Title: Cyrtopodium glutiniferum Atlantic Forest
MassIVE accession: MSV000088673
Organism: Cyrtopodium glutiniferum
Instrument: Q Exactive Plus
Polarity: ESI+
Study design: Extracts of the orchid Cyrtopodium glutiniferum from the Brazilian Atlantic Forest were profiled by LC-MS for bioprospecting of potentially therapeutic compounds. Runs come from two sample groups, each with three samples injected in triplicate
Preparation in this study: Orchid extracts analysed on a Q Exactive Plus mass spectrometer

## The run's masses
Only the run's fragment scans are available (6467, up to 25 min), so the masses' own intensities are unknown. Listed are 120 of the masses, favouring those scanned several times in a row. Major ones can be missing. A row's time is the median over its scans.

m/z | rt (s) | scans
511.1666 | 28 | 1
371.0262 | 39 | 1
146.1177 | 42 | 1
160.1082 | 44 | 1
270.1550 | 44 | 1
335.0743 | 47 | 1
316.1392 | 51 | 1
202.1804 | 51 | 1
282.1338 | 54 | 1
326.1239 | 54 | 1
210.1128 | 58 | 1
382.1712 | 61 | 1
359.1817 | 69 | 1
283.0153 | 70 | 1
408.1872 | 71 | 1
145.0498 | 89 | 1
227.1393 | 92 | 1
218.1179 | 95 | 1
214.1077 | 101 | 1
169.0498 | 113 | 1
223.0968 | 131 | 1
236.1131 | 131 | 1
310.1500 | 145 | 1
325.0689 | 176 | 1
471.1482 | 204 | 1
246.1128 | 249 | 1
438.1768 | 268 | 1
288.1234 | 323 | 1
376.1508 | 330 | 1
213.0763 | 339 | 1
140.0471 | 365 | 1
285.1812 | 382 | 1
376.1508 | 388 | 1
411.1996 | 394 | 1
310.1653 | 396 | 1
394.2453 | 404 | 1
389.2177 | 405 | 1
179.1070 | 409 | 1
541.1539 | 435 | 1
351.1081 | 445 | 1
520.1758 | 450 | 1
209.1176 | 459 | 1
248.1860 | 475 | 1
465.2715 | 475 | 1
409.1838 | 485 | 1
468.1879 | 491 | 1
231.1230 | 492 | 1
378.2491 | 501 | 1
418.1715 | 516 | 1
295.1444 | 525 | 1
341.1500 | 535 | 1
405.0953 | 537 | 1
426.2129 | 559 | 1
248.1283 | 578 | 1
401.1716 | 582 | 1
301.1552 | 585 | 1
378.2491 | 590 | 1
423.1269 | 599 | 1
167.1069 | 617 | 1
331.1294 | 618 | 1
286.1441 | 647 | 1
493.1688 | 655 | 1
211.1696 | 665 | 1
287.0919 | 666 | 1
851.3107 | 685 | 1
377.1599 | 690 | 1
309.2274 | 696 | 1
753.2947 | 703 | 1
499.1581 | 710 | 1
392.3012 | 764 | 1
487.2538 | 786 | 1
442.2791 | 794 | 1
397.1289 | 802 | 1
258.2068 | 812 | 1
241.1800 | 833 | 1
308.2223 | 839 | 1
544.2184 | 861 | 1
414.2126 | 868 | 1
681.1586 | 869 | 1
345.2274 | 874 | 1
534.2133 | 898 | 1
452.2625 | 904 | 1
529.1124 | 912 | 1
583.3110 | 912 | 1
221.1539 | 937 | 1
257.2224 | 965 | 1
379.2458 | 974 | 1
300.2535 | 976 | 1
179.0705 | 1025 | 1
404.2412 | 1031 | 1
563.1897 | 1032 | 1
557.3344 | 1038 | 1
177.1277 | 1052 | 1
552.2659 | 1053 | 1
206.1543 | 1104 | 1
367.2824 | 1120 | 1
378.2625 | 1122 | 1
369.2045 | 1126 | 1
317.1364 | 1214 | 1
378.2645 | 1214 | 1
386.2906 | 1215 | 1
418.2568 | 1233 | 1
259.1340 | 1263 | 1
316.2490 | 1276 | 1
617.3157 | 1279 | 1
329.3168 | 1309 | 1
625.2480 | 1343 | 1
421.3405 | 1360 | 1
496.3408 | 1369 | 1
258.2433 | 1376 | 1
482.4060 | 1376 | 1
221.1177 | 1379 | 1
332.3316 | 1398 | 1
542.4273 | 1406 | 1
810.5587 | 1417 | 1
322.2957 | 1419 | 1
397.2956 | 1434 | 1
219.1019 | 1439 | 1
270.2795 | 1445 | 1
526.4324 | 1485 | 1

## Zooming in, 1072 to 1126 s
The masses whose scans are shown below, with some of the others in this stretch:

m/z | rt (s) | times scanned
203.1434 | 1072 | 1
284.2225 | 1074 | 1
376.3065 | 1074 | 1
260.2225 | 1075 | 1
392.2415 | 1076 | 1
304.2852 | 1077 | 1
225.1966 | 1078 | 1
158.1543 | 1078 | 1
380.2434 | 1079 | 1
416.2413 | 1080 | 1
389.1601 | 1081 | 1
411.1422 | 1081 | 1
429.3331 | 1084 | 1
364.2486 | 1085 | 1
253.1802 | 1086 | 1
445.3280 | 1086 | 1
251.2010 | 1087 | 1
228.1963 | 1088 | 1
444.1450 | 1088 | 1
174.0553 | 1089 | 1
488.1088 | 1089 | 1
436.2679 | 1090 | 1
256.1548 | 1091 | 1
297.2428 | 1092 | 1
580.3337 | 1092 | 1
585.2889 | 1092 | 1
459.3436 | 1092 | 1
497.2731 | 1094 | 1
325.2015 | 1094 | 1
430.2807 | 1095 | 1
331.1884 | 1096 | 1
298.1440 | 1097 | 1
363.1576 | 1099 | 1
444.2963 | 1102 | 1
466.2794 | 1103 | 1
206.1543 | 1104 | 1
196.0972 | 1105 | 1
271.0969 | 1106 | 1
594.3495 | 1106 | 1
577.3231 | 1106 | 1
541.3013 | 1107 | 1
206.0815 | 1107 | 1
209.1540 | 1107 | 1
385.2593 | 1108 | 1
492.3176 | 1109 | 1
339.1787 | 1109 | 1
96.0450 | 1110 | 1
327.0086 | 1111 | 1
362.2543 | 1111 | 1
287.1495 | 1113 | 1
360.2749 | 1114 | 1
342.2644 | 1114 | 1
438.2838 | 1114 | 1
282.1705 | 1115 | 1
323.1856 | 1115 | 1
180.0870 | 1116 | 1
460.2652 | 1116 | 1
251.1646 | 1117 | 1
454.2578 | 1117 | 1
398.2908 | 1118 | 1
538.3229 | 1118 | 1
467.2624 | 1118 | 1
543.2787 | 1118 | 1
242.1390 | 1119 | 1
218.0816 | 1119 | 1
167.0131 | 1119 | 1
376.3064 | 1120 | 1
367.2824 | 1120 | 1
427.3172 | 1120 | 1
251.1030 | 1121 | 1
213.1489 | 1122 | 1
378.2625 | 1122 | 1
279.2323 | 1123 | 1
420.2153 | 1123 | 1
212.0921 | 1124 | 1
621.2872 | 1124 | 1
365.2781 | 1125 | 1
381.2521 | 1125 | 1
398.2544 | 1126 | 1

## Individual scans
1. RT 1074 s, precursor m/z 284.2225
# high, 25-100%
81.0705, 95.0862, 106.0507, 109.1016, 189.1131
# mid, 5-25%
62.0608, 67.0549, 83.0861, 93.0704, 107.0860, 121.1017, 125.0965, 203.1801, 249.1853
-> Composition C16H30NO3+; not identified further.
Peak assignments: m/z 67.0549 C5H7+; m/z 81.0705 C6H9+; m/z 83.0861 C6H11+; m/z 93.0704 C7H9+; m/z 95.0862 C7H11+; m/z 107.0860 C8H11+; m/z 109.1016 C8H13+; m/z 121.1017 C9H13+; m/z 125.0965 C8H13O+; m/z 203.1801 C15H23+; m/z 249.1853 C16H25O2+

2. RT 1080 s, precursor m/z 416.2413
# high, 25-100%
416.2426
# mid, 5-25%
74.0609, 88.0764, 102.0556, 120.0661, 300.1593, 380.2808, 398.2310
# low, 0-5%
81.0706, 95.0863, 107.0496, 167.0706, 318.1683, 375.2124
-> Likely formula C22H35NO5 ([M+Na]+, ion C22H35NNaO5+). Another ion of the same compound would help confirm this.
Peak assignments: m/z 74.0609 C3H8NO+; m/z 81.0706 C6H9+; m/z 88.0764 C4H10NO+; m/z 95.0863 C7H11+; m/z 102.0556 C4H8NO2+; m/z 107.0496 C7H7O+; m/z 120.0661 C4H10NO3+; m/z 167.0706 C9H11O3+; m/z 300.1593 C16H23NNaO3+; m/z 318.1683 C16H25NNaO4+; m/z 398.2310 C22H33NNaO4+; m/z 416.2426 C22H35NNaO5+ precursor

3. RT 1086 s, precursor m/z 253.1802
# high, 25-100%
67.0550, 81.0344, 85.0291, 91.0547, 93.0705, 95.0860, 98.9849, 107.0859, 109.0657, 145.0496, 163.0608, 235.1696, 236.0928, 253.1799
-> Neutral losses: H2O to 235.1696. Tentative formulas, best first: C15H25O3+ 0.84. The first would be C15H24O3 as [M+H]+. Assuming C15H25O3+: fragments: 235.1696 C15H23O2+, 109.0657 C7H9O+, 107.0859 C8H11+, 95.0860 C7H11+, 93.0705 C7H9+, 91.0547 C7H7+, 85.0291 C4H5O2+, 81.0344 C5H5O+, 67.0550 C5H7+.

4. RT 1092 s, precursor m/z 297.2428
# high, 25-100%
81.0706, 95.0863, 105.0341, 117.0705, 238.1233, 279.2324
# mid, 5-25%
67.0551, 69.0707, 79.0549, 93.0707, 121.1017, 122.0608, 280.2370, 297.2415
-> Composition C18H33O3+; not identified further.
Peak assignments: m/z 67.0551 C5H7+; m/z 69.0707 C5H9+; m/z 79.0549 C6H7+; m/z 81.0706 C6H9+; m/z 93.0707 C7H9+; m/z 95.0863 C7H11+; m/z 105.0341 C7H5O+; m/z 117.0705 C9H9+; m/z 121.1017 C9H13+; m/z 279.2324 C18H31O2+; m/z 297.2415 C18H33O3+ precursor

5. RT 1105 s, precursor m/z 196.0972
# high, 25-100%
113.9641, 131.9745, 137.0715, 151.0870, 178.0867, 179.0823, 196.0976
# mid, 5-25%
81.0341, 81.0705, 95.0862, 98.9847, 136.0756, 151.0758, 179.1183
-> Tentative composition C10H14NO3+. The call may need more than this one scan.

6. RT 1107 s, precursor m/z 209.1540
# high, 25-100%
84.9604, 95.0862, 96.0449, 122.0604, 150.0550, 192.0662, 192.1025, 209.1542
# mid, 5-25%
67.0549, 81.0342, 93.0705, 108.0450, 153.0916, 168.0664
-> Neutral losses: C4H8 to 153.0916. By mass alone: 153.0916 C9H13O2+, 95.0862 C7H11+, 93.0705 C7H9+, 81.0342 C5H5O+, 67.0549 C5H7+.

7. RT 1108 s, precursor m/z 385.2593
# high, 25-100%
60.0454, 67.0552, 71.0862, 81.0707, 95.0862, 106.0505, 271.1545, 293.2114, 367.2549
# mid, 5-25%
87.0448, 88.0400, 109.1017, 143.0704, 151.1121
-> Likely formula C21H36O6 ([M+H]+, ion C21H37O6+).
Peak assignments: m/z 67.0552 C5H7+; m/z 71.0862 C5H11+; m/z 81.0707 C6H9+; m/z 87.0448 C4H7O2+; m/z 95.0862 C7H11+; m/z 109.1017 C8H13+; m/z 143.0704 C7H11O3+; m/z 151.1121 C10H15O+; m/z 271.1545 C14H23O5+

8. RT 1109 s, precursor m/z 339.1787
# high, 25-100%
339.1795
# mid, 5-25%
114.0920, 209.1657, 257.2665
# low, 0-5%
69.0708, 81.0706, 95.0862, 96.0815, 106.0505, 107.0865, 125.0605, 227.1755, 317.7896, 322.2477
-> Composition C16H28NaO6+; not identified further. Another ion of the same compound would help confirm this.

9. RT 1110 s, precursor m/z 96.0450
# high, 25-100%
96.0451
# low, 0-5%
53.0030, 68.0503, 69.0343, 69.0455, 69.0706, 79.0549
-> Neutral losses: HCN to 69.0343, CO to 68.0503.

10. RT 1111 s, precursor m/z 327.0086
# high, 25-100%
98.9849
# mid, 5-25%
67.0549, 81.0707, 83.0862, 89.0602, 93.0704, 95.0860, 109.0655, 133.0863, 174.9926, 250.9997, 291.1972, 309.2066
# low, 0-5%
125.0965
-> Likely formula C9H18Cl3O4P ([M+H]+, ion C9H19Cl3O4P+).

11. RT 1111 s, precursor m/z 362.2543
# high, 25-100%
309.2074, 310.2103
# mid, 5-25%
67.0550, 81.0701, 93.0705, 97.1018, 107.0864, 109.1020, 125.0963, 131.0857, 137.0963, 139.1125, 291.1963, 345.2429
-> Likely formula C18H32O6 ([M+NH4]+, ion C18H36NO6+).
Peak assignments: m/z 67.0550 C5H7+; m/z 81.0701 C6H9+; m/z 93.0705 C7H9+; m/z 97.1018 C7H13+; m/z 107.0864 C8H11+; m/z 109.1020 C8H13+; m/z 125.0963 C8H13O+; m/z 131.0857 C10H11+; m/z 137.0963 C9H13O+; m/z 139.1125 C9H15O+; m/z 291.1963 C18H27O3+; m/z 309.2074 C18H29O4+

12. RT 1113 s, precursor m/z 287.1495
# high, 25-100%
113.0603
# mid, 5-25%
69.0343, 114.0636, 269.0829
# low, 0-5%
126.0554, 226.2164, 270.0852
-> [M+H]+ of C14H22O6; best candidate, uncertain: C=C(C)C(=O)OCCOCCOCCOC(=O)C(=C)C. A better scan would help confirm this.
Candidates for C14H22O6 [M+H]+, with the chance of each: C=C(C)C(=O)OCCOCCOCCOC(=O)C(=C)C, p=0.62; none of these, p=0.38
Peak assignments: m/z 69.0343 C4H5O+; m/z 113.0603 C6H9O2+

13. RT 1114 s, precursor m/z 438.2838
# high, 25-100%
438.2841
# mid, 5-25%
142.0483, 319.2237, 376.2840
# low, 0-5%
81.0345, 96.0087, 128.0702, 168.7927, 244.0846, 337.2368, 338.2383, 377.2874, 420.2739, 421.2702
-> Likely formula C22H41NO6 ([M+Na]+, ion C22H41NNaO6+).
Candidates for C22H41NO6 [M+Na]+, with the chance of each: CC(O)C(NC(=O)CCCCCCCC1OC1CCCCCCCCO)C(=O)O (in silico), p=0.07; CC(O)C(NC(=O)CCCCCCCCCCCCCCCCC(=O)O)C(=O)O (in silico), p=0.06; none of these, p=0.87
Peak assignments: m/z 81.0345 C5H5O+; m/z 96.0087 C4H2NO2+; m/z 142.0483 C4H9NNaO3+; m/z 337.2368 C18H34NaO4+; m/z 376.2840 C21H39NNaO3+; m/z 420.2739 C22H39NNaO5+; m/z 438.2841 C22H41NNaO6+ precursor

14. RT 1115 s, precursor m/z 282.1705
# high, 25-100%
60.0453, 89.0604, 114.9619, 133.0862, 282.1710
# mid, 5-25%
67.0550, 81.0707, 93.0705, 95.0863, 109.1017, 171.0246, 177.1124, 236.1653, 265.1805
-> Composition C15H24NO4+; not identified further.
Peak assignments: m/z 60.0453 C2H6NO+; m/z 67.0550 C5H7+; m/z 81.0707 C6H9+; m/z 93.0705 C7H9+; m/z 95.0863 C7H11+; m/z 109.1017 C8H13+; m/z 236.1653 C14H22NO2+; m/z 282.1710 C15H24NO4+ precursor

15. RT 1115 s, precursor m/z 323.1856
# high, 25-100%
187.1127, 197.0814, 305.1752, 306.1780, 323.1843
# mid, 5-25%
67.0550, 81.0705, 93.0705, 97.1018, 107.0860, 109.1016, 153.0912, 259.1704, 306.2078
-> Neutral losses: H2O to 305.1752, CH2O2 + H2O to 259.1704. By mass alone: 109.1016 C8H13+, 107.0860 C8H11+, 97.1018 C7H13+, 93.0705 C7H9+, 81.0705 C6H9+, 67.0550 C5H7+.

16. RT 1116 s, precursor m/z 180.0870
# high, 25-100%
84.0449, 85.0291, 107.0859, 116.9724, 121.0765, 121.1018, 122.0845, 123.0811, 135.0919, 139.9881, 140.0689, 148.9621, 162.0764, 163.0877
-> Likely formula C6H13NO5 ([M+H]+, ion C6H14NO5+). Much of the strong signal is not assigned to this ion.

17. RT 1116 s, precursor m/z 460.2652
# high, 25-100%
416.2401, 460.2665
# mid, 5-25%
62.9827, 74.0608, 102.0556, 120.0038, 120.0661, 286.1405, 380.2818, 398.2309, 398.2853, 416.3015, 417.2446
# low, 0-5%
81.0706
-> Comes out with scan 13, and together they fit one molecule, C22H41NO6, as [M+Na]+ there and [M+2Na-H]+ here. Going by this scan only: By mass alone: 120.0661 C4H10NO3+, 102.0556 C4H8NO2+, 74.0608 C3H8NO+. Tentative formulas, best first: C21H38N3O8+ 0.18; C23H43NO4PS+ 0.10.

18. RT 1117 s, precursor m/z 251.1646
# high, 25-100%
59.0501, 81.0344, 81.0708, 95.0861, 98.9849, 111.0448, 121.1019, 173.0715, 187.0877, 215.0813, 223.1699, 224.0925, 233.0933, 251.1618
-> Composition C15H23O3+; not identified further.
Peak assignments: m/z 59.0501 C3H7O+; m/z 81.0344 C5H5O+; m/z 81.0708 C6H9+; m/z 95.0861 C7H11+; m/z 111.0448 C6H7O2+; m/z 121.1019 C9H13+; m/z 223.1699 C14H23O2+

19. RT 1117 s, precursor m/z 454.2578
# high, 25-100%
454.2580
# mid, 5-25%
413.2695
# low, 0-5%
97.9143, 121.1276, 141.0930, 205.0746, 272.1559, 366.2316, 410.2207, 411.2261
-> Appears at about the same time as scan 13, and the two masses fit one molecule, C22H41NO6, as [M+Na]+ there and [M+K]+ here. That would make the ion C22H41KNO6+.

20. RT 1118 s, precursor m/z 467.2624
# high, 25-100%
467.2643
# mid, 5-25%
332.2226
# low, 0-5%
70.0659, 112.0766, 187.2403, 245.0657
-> By mass alone: 112.0766 C6H10NO+, 70.0659 C4H8N+. Possible markers: 70.0659 (proline immonium).

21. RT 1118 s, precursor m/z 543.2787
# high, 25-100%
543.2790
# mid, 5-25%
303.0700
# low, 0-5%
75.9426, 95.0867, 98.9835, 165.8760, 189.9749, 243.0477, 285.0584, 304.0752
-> Likely formula C25H44O11 ([M+Na]+, ion C25H44NaO11+). Another ion of the same compound would help confirm this.
Peak assignments: m/z 95.0867 C7H11+; m/z 303.0700 C10H16NaO9+; m/z 543.2790 C25H44NaO11+ precursor

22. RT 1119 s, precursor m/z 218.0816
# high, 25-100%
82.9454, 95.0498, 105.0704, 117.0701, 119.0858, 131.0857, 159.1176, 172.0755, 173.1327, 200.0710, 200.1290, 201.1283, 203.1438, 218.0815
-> Tentative composition C12H12NO3+. Another ion of the same compound would help confirm this.

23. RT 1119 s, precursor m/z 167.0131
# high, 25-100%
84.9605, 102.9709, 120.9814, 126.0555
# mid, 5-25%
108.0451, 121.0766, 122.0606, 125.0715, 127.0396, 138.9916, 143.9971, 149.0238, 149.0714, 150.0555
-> Reads as calcium adduct ion (CaC5H7N2O2+).

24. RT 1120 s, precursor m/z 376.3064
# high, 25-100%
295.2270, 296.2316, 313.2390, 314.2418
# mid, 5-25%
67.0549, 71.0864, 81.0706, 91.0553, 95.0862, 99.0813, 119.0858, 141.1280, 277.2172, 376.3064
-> Likely formula C20H38O5 ([M+NH4]+, ion C20H42NO5+).

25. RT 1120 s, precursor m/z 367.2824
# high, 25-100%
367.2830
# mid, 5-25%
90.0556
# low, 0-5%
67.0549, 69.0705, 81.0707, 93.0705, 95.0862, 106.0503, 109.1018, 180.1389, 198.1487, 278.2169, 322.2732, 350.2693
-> By mass alone: 109.1018 C8H13+, 106.0503 C3H8NO3+, 95.0862 C7H11+, 93.0705 C7H9+, 90.0556 C3H8NO2+, 81.0707 C6H9+, 69.0705 C5H9+, 67.0549 C5H7+.

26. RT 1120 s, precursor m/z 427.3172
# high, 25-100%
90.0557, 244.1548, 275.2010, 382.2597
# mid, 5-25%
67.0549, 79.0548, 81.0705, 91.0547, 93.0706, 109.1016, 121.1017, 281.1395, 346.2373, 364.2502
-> Likely formula C23H39NO5 ([M+NH4]+, ion C23H43N2O5+).
Peak assignments: m/z 67.0549 C5H7+; m/z 79.0548 C6H7+; m/z 81.0705 C6H9+; m/z 90.0557 C3H8NO2+; m/z 91.0547 C7H7+; m/z 93.0706 C7H9+; m/z 109.1016 C8H13+; m/z 121.1017 C9H13+; m/z 244.1548 C12H22NO4+; m/z 364.2502 C21H34NO4+; m/z 382.2597 C21H36NO5+

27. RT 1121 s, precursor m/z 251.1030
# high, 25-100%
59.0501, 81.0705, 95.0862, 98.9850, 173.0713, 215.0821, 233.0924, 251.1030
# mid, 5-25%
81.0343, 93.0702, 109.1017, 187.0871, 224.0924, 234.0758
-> Composition C12H15N2O4+; not identified further. Another ion of the same compound would help confirm this.
Peak assignments: m/z 59.0501 C3H7O+; m/z 81.0343 C5H5O+; m/z 81.0705 C6H9+; m/z 93.0702 C7H9+; m/z 95.0862 C7H11+; m/z 109.1017 C8H13+; m/z 173.0713 C10H9N2O+; m/z 187.0871 C11H11N2O+; m/z 215.0821 C12H11N2O2+; m/z 224.0924 C11H14NO4+; m/z 233.0924 C12H13N2O3+; m/z 251.1030 C12H15N2O4+ precursor

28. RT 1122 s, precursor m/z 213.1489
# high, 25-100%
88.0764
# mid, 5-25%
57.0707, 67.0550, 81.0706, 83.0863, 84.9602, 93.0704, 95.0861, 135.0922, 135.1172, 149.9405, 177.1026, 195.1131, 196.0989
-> Likely formula C12H20O3 ([M+H]+, ion C12H21O3+).

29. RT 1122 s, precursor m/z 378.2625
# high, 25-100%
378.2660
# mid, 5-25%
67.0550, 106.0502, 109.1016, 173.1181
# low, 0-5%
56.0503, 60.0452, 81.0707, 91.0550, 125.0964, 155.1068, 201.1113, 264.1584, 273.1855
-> By mass alone: 173.1181 C9H17O3+, 125.0964 C8H13O+, 109.1016 C8H13+, 106.0502 C3H8NO3+, 91.0550 C7H7+, 81.0707 C6H9+, 67.0550 C5H7+. Possible markers: 91.0550 (benzyl or tropylium).

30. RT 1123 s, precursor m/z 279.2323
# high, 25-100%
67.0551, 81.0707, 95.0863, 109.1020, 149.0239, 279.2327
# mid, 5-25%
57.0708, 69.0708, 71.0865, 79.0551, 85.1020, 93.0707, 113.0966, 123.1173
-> A weak lead: FA 18:2;O, C18H32O3, [M+H-H2O]+.
Peak assignments: m/z 57.0708 C4H9+; m/z 67.0551 C5H7+; m/z 69.0708 C5H9+; m/z 71.0865 C5H11+; m/z 79.0551 C6H7+; m/z 81.0707 C6H9+; m/z 85.1020 C6H13+; m/z 93.0707 C7H9+; m/z 95.0863 C7H11+; m/z 109.1020 C8H13+; m/z 113.0966 C7H13O+; m/z 123.1173 C9H15+; m/z 279.2327 C18H31O2+ precursor

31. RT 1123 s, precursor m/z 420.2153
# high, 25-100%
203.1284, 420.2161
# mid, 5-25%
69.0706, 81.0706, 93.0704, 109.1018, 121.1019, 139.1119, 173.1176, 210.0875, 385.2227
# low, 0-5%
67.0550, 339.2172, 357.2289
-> Tentative composition C21H35KNO5+. Another ion of the same compound would help confirm this.
Peak assignments: m/z 67.0550 C5H7+; m/z 69.0706 C5H9+; m/z 81.0706 C6H9+; m/z 93.0704 C7H9+; m/z 109.1018 C8H13+; m/z 121.1019 C9H13+; m/z 139.1119 C9H15O+; m/z 173.1176 C9H17O3+; m/z 203.1284 C10H19O4+; m/z 420.2161 C21H35KNO5+ precursor

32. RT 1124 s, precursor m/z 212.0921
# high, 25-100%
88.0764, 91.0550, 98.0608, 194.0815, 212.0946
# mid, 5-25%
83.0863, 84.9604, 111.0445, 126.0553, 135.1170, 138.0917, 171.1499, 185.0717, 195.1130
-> Neutral losses: H2O to 194.0815, C2H2O3 to 138.0917. Tentative formulas, best first: C10H14NO4+ 0.94. The first would be C10H13NO4 as [M+H]+. Assuming C10H14NO4+: assigned ions: 194.0815 C10H12NO3+, 138.0917 C8H12NO+, 126.0553 C6H8NO2+, 111.0445 C6H7O2+, 98.0608 C5H8NO+, 91.0550 C7H7+, 88.0764 C4H10NO+, 83.0863 C6H11+.

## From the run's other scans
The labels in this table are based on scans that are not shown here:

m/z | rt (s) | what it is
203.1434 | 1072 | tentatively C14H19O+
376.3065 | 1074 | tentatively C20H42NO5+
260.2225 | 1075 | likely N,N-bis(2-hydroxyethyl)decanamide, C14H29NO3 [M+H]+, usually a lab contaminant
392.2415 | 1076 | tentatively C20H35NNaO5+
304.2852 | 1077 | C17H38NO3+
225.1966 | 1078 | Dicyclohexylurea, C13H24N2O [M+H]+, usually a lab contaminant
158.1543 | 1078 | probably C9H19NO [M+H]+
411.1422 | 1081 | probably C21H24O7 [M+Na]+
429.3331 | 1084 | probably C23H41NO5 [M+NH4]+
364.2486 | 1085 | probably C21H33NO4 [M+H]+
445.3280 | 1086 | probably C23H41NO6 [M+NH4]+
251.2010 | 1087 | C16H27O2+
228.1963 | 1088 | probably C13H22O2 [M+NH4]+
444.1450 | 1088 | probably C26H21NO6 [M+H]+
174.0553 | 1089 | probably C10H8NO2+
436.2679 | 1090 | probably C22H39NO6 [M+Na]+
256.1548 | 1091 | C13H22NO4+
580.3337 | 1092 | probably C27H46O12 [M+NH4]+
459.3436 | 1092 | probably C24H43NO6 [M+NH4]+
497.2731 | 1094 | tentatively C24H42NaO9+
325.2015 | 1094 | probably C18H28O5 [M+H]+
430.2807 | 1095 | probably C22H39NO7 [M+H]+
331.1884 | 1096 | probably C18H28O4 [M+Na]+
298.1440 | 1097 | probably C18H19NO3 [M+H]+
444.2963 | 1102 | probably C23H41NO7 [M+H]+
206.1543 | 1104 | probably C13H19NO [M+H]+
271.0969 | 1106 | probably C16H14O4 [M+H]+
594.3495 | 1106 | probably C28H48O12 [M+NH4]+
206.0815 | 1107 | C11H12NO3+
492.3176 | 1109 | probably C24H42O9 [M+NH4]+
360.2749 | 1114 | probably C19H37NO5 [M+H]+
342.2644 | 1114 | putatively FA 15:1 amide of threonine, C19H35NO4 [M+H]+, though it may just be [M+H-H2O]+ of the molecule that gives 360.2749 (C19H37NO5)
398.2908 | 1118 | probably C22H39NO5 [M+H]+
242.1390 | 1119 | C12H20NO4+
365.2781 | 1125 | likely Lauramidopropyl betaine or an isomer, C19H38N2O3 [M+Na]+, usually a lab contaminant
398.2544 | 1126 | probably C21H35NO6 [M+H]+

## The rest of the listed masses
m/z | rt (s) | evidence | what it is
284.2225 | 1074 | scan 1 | C16H30NO3+
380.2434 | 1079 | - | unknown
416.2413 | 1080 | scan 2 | probably C22H35NO5 [M+Na]+
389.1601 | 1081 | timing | probably [M+H]+ of the molecule that gives 411.1422 (C21H24O7)
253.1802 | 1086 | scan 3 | unknown
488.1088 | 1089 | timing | probably [M+2Na-H]+ of the molecule that gives 444.1450 (C26H21NO6)
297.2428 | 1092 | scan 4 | C18H33O3+
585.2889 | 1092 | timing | probably [M+Na]+ of the molecule that gives 580.3337 (C27H46O12)
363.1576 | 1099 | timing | probably [M+K]+ of the molecule that gives 325.2015 (C18H28O5)
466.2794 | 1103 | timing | probably [M+Na]+ of the molecule that gives 444.2963 (C23H41NO7)
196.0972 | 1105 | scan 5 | tentatively C10H14NO3+
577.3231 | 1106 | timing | probably [M+H]+ of the molecule that gives 594.3495 (C28H48O12)
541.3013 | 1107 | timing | probably [M+H-2H2O]+ of the molecule that gives 594.3495 (C28H48O12)
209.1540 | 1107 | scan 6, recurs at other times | unknown (perhaps background, or a peak's tail)
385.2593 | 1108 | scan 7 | probably C21H36O6 [M+H]+
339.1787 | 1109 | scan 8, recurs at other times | probably C16H28NaO6+ (perhaps background, or a peak's tail)
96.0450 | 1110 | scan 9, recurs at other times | unknown (perhaps background, or a peak's tail)
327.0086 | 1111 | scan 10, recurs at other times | probably C9H18Cl3O4P [M+H]+ (perhaps background, or a peak's tail)
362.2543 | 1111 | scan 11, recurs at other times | probably C18H32O6 [M+NH4]+ (perhaps background, or a peak's tail)
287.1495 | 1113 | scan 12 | tentatively C=C(C)C(=O)OCCOCCOCCOC(=O)C(=C)C, C14H22O6 [M+H]+, usually a lab contaminant
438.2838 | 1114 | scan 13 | probably C22H41NO6 [M+Na]+
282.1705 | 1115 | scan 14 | C15H24NO4+
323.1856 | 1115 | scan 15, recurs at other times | unknown (perhaps background, or a peak's tail)
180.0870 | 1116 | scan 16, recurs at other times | probably C6H13NO5 [M+H]+ (the spectrum may be mixed) (perhaps background, or a peak's tail)
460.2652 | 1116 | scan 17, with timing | probably [M+2Na-H]+ of the molecule that gives 438.2838 (C22H41NO6)
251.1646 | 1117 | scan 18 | C15H23O3+
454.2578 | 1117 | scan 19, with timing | probably [M+K]+ of the molecule that gives 438.2838 (C22H41NO6)
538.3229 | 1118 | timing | probably [M+NH4]+ of the molecule that gives 543.2787 (C25H44O11)
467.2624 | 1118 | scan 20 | unknown
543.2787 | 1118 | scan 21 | probably C25H44O11 [M+Na]+
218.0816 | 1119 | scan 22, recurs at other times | tentatively C12H12NO3+ (perhaps background, or a peak's tail)
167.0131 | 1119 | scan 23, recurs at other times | probably a calcium adduct ion (perhaps background, or a peak's tail)
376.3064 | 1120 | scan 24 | probably C20H38O5 [M+NH4]+
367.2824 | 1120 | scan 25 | unknown
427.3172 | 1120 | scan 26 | probably C23H39NO5 [M+NH4]+
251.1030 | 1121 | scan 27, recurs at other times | probably C12H15N2O4+ (perhaps background, or a peak's tail)
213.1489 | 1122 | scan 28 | probably C12H20O3 [M+H]+
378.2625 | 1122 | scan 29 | unknown
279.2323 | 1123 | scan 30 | tentatively FA 18:2;O, C18H32O3 [M+H-H2O]+
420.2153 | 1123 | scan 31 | tentatively C21H35KNO5+
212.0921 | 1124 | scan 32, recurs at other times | unknown (perhaps background, or a peak's tail)
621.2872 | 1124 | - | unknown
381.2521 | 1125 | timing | probably [M+K]+ of the molecule that gives 365.2781 (likely Lauramidopropyl betaine or an isomer), usually a lab contaminant

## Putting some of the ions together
- At 1081 s, 2 masses probably come from one molecule, C21H24O7: 411.1422 [M+Na]+ and 389.1601 [M+H]+.
- At 1088 s, 2 masses probably come from one molecule, C26H21NO6: 444.1450 [M+H]+ and 488.1088 [M+2Na-H]+.
- At 1092 s, 2 masses probably come from one molecule, C27H46O12: 580.3337 [M+NH4]+ and 585.2889 [M+Na]+.
- At 1094 s, 2 masses probably come from one molecule, C18H28O5: 325.2015 [M+H]+ and 363.1576 [M+K]+.
- At 1102 s, 2 masses probably come from one molecule, C23H41NO7: 444.2963 [M+H]+ and 466.2794 [M+Na]+.
- At 1106 s, 3 masses probably come from one molecule, C28H48O12: 594.3495 [M+NH4]+, 577.3231 [M+H]+ and 541.3013 [M+H-2H2O]+.
- At 1114 s, 3 masses probably come from one molecule, C22H41NO6: 438.2838 [M+Na]+, 454.2578 [M+K]+ and 460.2652 [M+2Na-H]+.
- At 1118 s, 2 masses probably come from one molecule, C25H44O11: 543.2787 [M+Na]+ and 538.3229 [M+NH4]+.
- At 1125 s, 2 masses probably come from one molecule, likely Lauramidopropyl betaine or an isomer (C19H38N2O3), usually a lab contaminant: 365.2781 [M+Na]+ and 381.2521 [M+K]+.